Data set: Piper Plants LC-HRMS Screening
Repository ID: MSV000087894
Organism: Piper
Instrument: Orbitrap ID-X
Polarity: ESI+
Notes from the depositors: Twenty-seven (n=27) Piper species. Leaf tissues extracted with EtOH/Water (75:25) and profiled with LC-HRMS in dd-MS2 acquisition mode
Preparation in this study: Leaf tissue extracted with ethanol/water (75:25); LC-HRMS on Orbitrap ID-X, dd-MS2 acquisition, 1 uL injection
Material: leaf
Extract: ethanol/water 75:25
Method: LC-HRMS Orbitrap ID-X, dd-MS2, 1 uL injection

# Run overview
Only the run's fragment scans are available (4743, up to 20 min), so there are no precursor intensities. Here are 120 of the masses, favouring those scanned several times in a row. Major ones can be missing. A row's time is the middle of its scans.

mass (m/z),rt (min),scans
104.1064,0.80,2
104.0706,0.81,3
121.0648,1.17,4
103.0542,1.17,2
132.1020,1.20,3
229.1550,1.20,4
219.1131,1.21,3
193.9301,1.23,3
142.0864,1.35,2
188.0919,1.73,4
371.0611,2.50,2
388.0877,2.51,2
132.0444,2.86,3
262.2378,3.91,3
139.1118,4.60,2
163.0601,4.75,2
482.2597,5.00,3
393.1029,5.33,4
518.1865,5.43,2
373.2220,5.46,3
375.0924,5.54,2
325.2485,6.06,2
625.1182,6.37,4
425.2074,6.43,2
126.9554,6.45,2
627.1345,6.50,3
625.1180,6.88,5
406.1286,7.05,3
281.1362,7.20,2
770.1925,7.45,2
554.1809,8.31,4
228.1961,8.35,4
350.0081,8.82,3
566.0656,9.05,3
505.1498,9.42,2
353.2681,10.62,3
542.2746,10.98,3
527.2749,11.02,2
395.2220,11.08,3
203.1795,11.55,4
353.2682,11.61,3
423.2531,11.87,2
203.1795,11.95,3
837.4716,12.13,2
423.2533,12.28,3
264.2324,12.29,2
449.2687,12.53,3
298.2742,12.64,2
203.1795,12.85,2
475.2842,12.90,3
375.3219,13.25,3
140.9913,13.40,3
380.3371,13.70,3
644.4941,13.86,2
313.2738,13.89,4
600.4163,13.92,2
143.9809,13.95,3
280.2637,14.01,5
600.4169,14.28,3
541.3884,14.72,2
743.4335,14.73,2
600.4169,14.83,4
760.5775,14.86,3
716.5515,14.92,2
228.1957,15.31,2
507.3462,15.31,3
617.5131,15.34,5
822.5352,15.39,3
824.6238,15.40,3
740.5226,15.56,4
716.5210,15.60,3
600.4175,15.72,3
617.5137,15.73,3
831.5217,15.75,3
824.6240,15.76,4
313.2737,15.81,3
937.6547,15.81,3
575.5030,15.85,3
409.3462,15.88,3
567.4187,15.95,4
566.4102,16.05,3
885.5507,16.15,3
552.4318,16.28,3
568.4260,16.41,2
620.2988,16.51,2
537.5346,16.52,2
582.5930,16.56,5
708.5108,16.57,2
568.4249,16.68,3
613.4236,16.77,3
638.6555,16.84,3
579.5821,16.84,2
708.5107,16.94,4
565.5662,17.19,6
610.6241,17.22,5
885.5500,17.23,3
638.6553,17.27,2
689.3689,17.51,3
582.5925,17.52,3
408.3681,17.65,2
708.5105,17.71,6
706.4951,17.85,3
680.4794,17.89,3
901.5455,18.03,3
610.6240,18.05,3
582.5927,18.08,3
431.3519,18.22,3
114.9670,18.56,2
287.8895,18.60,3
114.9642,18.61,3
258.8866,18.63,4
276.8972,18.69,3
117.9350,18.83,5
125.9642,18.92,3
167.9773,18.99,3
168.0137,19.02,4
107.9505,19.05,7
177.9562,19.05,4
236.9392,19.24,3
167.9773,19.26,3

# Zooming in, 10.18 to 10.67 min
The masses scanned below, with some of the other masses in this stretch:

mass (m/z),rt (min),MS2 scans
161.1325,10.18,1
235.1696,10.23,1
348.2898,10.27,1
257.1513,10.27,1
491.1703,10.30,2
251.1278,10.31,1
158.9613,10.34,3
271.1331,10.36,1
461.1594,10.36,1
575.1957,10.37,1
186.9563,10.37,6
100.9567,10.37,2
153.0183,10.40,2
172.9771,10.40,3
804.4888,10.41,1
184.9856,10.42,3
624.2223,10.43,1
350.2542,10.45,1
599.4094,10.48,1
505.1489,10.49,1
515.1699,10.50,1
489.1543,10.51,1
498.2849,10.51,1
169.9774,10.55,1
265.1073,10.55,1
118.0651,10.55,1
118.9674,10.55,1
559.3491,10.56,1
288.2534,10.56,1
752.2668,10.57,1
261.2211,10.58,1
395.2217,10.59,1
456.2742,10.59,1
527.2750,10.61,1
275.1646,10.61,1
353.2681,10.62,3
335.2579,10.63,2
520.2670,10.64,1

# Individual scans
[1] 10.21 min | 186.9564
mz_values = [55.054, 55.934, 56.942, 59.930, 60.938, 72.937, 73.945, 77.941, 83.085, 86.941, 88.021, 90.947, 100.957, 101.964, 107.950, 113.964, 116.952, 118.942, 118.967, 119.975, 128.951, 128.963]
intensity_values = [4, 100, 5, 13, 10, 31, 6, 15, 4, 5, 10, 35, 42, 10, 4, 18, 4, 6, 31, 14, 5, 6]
Reads as inorganic or metal-containing ion.

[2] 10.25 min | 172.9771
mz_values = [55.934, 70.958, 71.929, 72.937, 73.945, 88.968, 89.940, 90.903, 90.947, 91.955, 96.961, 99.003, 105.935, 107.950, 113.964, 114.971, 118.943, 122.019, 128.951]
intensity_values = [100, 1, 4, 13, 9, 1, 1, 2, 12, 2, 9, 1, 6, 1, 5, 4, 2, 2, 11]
Reads as inorganic or metal-containing ion.

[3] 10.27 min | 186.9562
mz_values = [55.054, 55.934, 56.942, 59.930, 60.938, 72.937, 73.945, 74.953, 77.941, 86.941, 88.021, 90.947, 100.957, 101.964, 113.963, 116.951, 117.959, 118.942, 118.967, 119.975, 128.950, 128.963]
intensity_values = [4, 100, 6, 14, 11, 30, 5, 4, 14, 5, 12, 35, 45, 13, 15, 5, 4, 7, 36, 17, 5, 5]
Reads as inorganic or metal-containing ion.

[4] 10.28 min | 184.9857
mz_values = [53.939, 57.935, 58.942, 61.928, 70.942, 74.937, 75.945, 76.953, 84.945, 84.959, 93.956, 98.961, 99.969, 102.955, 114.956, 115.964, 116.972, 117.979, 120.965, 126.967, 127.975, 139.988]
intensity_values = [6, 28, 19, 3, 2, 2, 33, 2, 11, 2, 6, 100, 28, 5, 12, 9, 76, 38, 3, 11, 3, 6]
Reads as inorganic or metal-containing ion.

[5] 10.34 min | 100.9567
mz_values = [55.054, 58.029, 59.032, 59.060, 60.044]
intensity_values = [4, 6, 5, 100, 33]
No annotation.

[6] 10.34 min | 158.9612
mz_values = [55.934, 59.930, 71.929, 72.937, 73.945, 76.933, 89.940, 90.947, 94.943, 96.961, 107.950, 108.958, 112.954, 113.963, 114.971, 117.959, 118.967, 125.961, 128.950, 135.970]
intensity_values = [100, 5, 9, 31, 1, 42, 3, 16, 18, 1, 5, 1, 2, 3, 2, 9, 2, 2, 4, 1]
Reads as inorganic or metal-containing ion.

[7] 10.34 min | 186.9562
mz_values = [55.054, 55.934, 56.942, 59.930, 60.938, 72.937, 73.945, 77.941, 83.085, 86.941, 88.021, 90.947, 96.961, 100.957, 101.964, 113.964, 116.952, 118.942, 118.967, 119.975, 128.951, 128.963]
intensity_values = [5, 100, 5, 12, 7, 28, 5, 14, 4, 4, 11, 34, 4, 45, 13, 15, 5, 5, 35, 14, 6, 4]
Reads as inorganic or metal-containing ion.

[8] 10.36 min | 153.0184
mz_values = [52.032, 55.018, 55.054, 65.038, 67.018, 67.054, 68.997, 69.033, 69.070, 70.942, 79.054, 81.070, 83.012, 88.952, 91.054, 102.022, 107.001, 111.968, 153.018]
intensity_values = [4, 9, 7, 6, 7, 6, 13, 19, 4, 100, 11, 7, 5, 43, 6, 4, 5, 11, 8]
Ion formula probably C7H5O4+. Some main peaks are unassigned, so the spectrum may be mixed.

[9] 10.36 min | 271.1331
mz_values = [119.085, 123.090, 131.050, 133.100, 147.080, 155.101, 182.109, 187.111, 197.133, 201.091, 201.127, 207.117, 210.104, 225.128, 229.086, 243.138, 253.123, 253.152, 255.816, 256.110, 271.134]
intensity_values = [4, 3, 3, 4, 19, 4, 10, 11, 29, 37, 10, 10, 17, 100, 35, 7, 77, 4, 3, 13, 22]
Ion formula C17H19O3+; adduct and structure open.
Peak formulas, by exact mass: 147.080 C10H11O+ loss of C7H8O2; 182.109 C14H14+•; 187.111 C13H15O+ loss of C4H4O2; 197.133 C15H17+ loss of C2H2O3; 201.091 C13H13O2+ loss of C4H6O; 201.127 C14H17O+ loss of C3H2O2; 207.117 C16H15+ loss of CH2O2 + H2O; 210.104 C15H14O+•; 225.128 C16H17O+ loss of CH2O2; 229.086 C14H13O3+ loss of C3H6; 243.138 C16H19O2+ loss of CO; 253.123 C17H17O2+ loss of H2O; 256.110 C16H16O3+•; 271.134 precursor

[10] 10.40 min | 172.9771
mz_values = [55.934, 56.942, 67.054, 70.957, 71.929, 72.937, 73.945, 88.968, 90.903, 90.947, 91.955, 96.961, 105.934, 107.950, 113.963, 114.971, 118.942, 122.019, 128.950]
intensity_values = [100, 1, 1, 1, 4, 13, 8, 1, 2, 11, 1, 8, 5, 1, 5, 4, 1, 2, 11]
Reads as inorganic or metal-containing ion.

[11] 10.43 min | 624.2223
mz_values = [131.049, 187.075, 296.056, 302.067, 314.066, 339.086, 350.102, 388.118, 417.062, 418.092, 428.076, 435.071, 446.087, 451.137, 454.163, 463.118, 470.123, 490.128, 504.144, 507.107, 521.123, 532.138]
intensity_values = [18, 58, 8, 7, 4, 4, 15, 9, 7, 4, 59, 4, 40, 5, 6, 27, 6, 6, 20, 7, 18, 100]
Formula candidates: C28H38N3O11S+, score 0.12.

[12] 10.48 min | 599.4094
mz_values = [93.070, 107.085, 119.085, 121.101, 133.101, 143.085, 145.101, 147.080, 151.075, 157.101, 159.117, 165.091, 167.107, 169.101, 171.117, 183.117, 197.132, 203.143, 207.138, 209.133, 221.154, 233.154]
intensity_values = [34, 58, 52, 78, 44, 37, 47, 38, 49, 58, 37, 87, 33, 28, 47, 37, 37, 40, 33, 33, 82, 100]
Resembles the [M+H]+ spectrum of Antheraxanthin (CC(C=CC=C(C)C=CC1=C(C)CC(O)CC1(C)C)=CC=CC=C(C)C=CC=C(C)C=CC12OC1(C)CC(O)CC2(C)C, m/z 585.4302); the precursor differs by +O -H2. Formula C40H54O4, [M+H]+. Treat the relationship as a lead only.
Peak formulas, by exact mass: 93.070 C7H9+; 107.085 C8H11+; 119.085 C9H11+; 121.101 C9H13+; 133.101 C10H13+; 143.085 C11H11+; 145.101 C11H13+; 147.080 C10H11O+; 157.101 C12H13+; 159.117 C12H15+; 165.091 C10H13O2+; 169.101 C13H13+; 171.117 C13H15+; 183.117 C14H15+; 197.132 C15H17+; 203.143 C14H19O+; 209.133 C16H17+; 221.154 C14H21O2+

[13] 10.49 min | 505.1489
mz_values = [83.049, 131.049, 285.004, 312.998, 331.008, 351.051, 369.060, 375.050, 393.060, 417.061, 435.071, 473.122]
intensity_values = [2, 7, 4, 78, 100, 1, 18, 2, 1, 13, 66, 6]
Formula candidates: C28H25O9+, score 0.83. If C28H25O9+: assigned product ions: 473.122 C27H21O8+, 435.071 C23H15O9+, 417.061 C23H13O8+, 369.060 C19H13O8+, 131.049 C9H7O+.

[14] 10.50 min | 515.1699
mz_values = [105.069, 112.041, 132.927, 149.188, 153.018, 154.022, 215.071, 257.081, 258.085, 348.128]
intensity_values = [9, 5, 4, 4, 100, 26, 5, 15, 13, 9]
Low-mass fragments fit 105.069 C8H9+. Formula candidates: C22H31N2O10S+, score 0.15.

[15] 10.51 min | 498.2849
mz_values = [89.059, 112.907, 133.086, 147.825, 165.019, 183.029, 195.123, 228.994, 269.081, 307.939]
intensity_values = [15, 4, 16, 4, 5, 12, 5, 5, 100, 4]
Ion formula probably C29H40NO6+.
Peak formulas, by exact mass: 183.029 C8H7O5+; 269.081 C16H13O4+

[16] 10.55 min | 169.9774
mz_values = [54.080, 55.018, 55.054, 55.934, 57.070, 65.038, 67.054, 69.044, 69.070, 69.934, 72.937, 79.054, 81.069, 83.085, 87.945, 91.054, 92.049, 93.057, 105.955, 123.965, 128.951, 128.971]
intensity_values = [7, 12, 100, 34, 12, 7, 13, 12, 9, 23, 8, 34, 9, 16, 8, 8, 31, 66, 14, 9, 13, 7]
No annotation.

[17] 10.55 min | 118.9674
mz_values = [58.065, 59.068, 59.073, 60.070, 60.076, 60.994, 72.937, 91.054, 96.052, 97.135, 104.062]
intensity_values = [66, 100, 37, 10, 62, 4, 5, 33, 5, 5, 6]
Not annotated.

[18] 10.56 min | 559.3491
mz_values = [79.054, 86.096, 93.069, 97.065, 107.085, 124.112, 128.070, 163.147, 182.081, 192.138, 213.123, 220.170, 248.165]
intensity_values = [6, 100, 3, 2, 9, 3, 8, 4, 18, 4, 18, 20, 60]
Low-mass fragments fit 128.070 C6H10NO2+, 107.085 C8H11+, 86.096 C5H12N+, 79.054 C6H7+. Commonly read as 86.096 (leucine or isoleucine immonium), though other structures fit. Formula candidates: C30H47N4O6+, score 0.28.

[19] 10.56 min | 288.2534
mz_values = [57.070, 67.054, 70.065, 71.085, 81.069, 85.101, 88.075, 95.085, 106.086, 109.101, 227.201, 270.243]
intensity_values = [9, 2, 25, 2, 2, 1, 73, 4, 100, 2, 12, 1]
Neutral formula C16H33NO3 ([M+H]+); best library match Lauryl diethanolamide, SMILES CCCCCCCCCCCC(=O)N(CCO)CCO. Chain isomers are possible.
Peak formulas, by exact mass: 57.070 C4H9+; 67.054 C5H7+; 70.065 C4H8N+; 71.085 C5H11+; 81.069 C6H9+; 85.101 C6H13+; 88.075 C4H10NO+; 95.085 C7H11+; 106.086 C4H12NO2+ loss of C12H22O; 109.101 C8H13+; 227.201 C14H27O2+ loss of C2H7NO; 270.243 C16H32NO2+ loss of H2O

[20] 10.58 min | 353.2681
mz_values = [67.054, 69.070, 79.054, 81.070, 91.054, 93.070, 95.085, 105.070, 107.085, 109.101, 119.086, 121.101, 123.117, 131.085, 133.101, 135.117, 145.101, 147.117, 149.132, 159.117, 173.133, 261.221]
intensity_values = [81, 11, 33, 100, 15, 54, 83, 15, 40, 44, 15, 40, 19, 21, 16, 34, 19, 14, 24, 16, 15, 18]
[M+H]+ of MG 18:3, C21H36O4.
Peak formulas, by exact mass: 67.054 C5H7+; 69.070 C5H9+; 79.054 C6H7+; 81.070 C6H9+; 91.054 C7H7+; 93.070 C7H9+; 95.085 C7H11+; 105.070 C8H9+; 107.085 C8H11+; 109.101 C8H13+; 119.086 C9H11+; 121.101 C9H13+; 123.117 C9H15+; 131.085 C10H11+; 133.101 C10H13+; 135.117 C10H15+; 145.101 C11H13+; 147.117 C11H15+; 149.132 C11H17+; 159.117 C12H15+; 173.133 C13H17+; 261.221 C18H29O+ loss of C3H8O3

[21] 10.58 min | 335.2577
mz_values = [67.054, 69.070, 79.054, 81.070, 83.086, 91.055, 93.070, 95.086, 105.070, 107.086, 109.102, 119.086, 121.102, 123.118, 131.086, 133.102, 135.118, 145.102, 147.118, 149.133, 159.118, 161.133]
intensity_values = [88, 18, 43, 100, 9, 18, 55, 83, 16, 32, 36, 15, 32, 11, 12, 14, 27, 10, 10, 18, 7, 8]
A weak lead: MG 18:3, C21H36O4, [M+H-H2O]+.
Peak formulas, by exact mass: 67.054 C5H7+; 69.070 C5H9+; 79.054 C6H7+; 81.070 C6H9+; 83.086 C6H11+; 91.055 C7H7+; 93.070 C7H9+; 95.086 C7H11+; 105.070 C8H9+; 107.086 C8H11+; 109.102 C8H13+; 119.086 C9H11+; 121.102 C9H13+; 123.118 C9H15+

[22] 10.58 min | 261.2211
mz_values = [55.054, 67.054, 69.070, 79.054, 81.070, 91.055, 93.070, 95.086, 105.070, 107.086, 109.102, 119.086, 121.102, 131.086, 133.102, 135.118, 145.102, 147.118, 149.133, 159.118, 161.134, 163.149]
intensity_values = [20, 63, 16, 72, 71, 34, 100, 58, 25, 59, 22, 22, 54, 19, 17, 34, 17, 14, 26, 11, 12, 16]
Ion formula C18H29O+; adduct and structure open.
Peak formulas, by exact mass: 55.054 C4H7+; 67.054 C5H7+ loss of C13H22O; 69.070 C5H9+ loss of C13H20O; 79.054 C6H7+ loss of C12H22O; 81.070 C6H9+ loss of C12H20O; 91.055 C7H7+ loss of C11H22O; 93.070 C7H9+ loss of C11H20O; 95.086 C7H11+ loss of C11H18O; 105.070 C8H9+ loss of C10H20O; 107.086 C8H11+ loss of C10H18O; 109.102 C8H13+ loss of C10H16O; 119.086 C9H11+ loss of C9H18O; 121.102 C9H13+ loss of C9H16O; 131.086 C10H11+ loss of C8H18O; 133.102 C10H13+ loss of C8H16O

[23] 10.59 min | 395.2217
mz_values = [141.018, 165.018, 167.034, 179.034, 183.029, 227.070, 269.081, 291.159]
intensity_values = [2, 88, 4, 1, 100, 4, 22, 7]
Ion C25H31O4+, likely [M+H]+ of C25H30O4; structure open. Likely class: Flavonoids.
Peak formulas, by exact mass: 165.018 C8H5O4+; 269.081 C16H13O4+ loss of C9H18; 291.159 C17H23O4+ loss of C8H8

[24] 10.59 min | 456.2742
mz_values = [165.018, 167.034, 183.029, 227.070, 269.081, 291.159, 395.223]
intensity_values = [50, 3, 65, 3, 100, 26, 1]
Ion formula probably C27H38NO5+.
Peak formulas, by exact mass: 165.018 C8H5O4+; 183.029 C8H7O5+; 269.081 C16H13O4+ loss of C11H25NO; 291.159 C17H23O4+ loss of C10H15NO

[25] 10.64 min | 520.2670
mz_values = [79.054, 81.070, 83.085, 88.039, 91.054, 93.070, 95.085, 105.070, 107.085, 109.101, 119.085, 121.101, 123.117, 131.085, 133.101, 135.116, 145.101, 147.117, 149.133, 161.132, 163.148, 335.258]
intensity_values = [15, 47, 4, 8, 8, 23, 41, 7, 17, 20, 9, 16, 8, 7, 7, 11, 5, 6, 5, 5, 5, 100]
Ion formula C24H43NO9P+; adduct and structure open. Likely class: Glycerophospholipids.
Peak formulas, by exact mass: 79.054 C6H7+; 81.070 C6H9+; 83.085 C6H11+; 88.039 C3H6NO2+; 91.054 C7H7+; 93.070 C7H9+; 95.085 C7H11+; 105.070 C8H9+; 107.085 C8H11+; 109.101 C8H13+; 119.085 C9H11+; 121.101 C9H13+; 123.117 C9H15+; 131.085 C10H11+; 133.101 C10H13+; 135.116 C10H15+; 145.101 C11H13+; 147.117 C11H15+; 149.133 C11H17+; 161.132 C12H17+; 163.148 C12H19+; 335.258 C21H35O3+ loss of C3H8NO6P

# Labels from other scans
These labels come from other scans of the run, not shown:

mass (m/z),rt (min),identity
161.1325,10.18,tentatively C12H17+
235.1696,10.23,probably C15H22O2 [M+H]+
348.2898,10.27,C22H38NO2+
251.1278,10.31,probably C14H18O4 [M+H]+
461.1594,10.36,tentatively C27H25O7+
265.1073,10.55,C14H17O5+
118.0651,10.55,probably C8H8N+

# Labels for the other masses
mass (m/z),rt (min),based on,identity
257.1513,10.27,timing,probably [M+Na]+ of the molecule that gives 235.1696 (C15H22O2)
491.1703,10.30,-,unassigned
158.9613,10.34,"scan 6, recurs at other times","probably an inorganic or metal-containing ion (perhaps background, or a peak's tail)"
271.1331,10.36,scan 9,C17H19O3+
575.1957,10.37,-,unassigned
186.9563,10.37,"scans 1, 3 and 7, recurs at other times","probably an inorganic or metal-containing ion (perhaps background, or a peak's tail)"
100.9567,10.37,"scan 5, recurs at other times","unassigned (perhaps background, or a peak's tail)"
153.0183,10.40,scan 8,tentatively C7H5O4+ (the spectrum may be mixed)
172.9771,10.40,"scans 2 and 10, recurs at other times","probably an inorganic or metal-containing ion (perhaps background, or a peak's tail)"
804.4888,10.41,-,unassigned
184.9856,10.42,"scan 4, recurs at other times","probably an inorganic or metal-containing ion (perhaps background, or a peak's tail)"
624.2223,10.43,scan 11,unassigned
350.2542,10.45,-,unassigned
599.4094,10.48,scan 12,probably C40H54O4 [M+H]+
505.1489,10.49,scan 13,unassigned
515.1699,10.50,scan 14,unassigned
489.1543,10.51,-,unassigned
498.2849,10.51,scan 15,tentatively C29H40NO6+
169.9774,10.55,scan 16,unassigned
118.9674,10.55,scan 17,unassigned
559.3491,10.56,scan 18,unassigned
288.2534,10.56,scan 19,"putatively Lauryl diethanolamide or an isomer, C16H33NO3 [M+H]+, usually a lab contaminant"
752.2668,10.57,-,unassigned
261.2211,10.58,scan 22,C18H29O+
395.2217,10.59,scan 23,probably C25H30O4 [M+H]+
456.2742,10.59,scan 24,tentatively C27H38NO5+
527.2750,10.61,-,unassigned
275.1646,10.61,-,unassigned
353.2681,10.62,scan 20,"MG 18:3, C21H36O4 [M+H]+"
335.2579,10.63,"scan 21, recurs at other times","tentatively MG 18:3, C21H36O4 [M+H-H2O]+ (perhaps background, or a peak's tail)"
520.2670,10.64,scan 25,C24H43NO9P+

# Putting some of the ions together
- At 10.23 min, 2 masses probably come from one molecule, C15H22O2: 235.1696 [M+H]+ and 257.1513 [M+Na]+.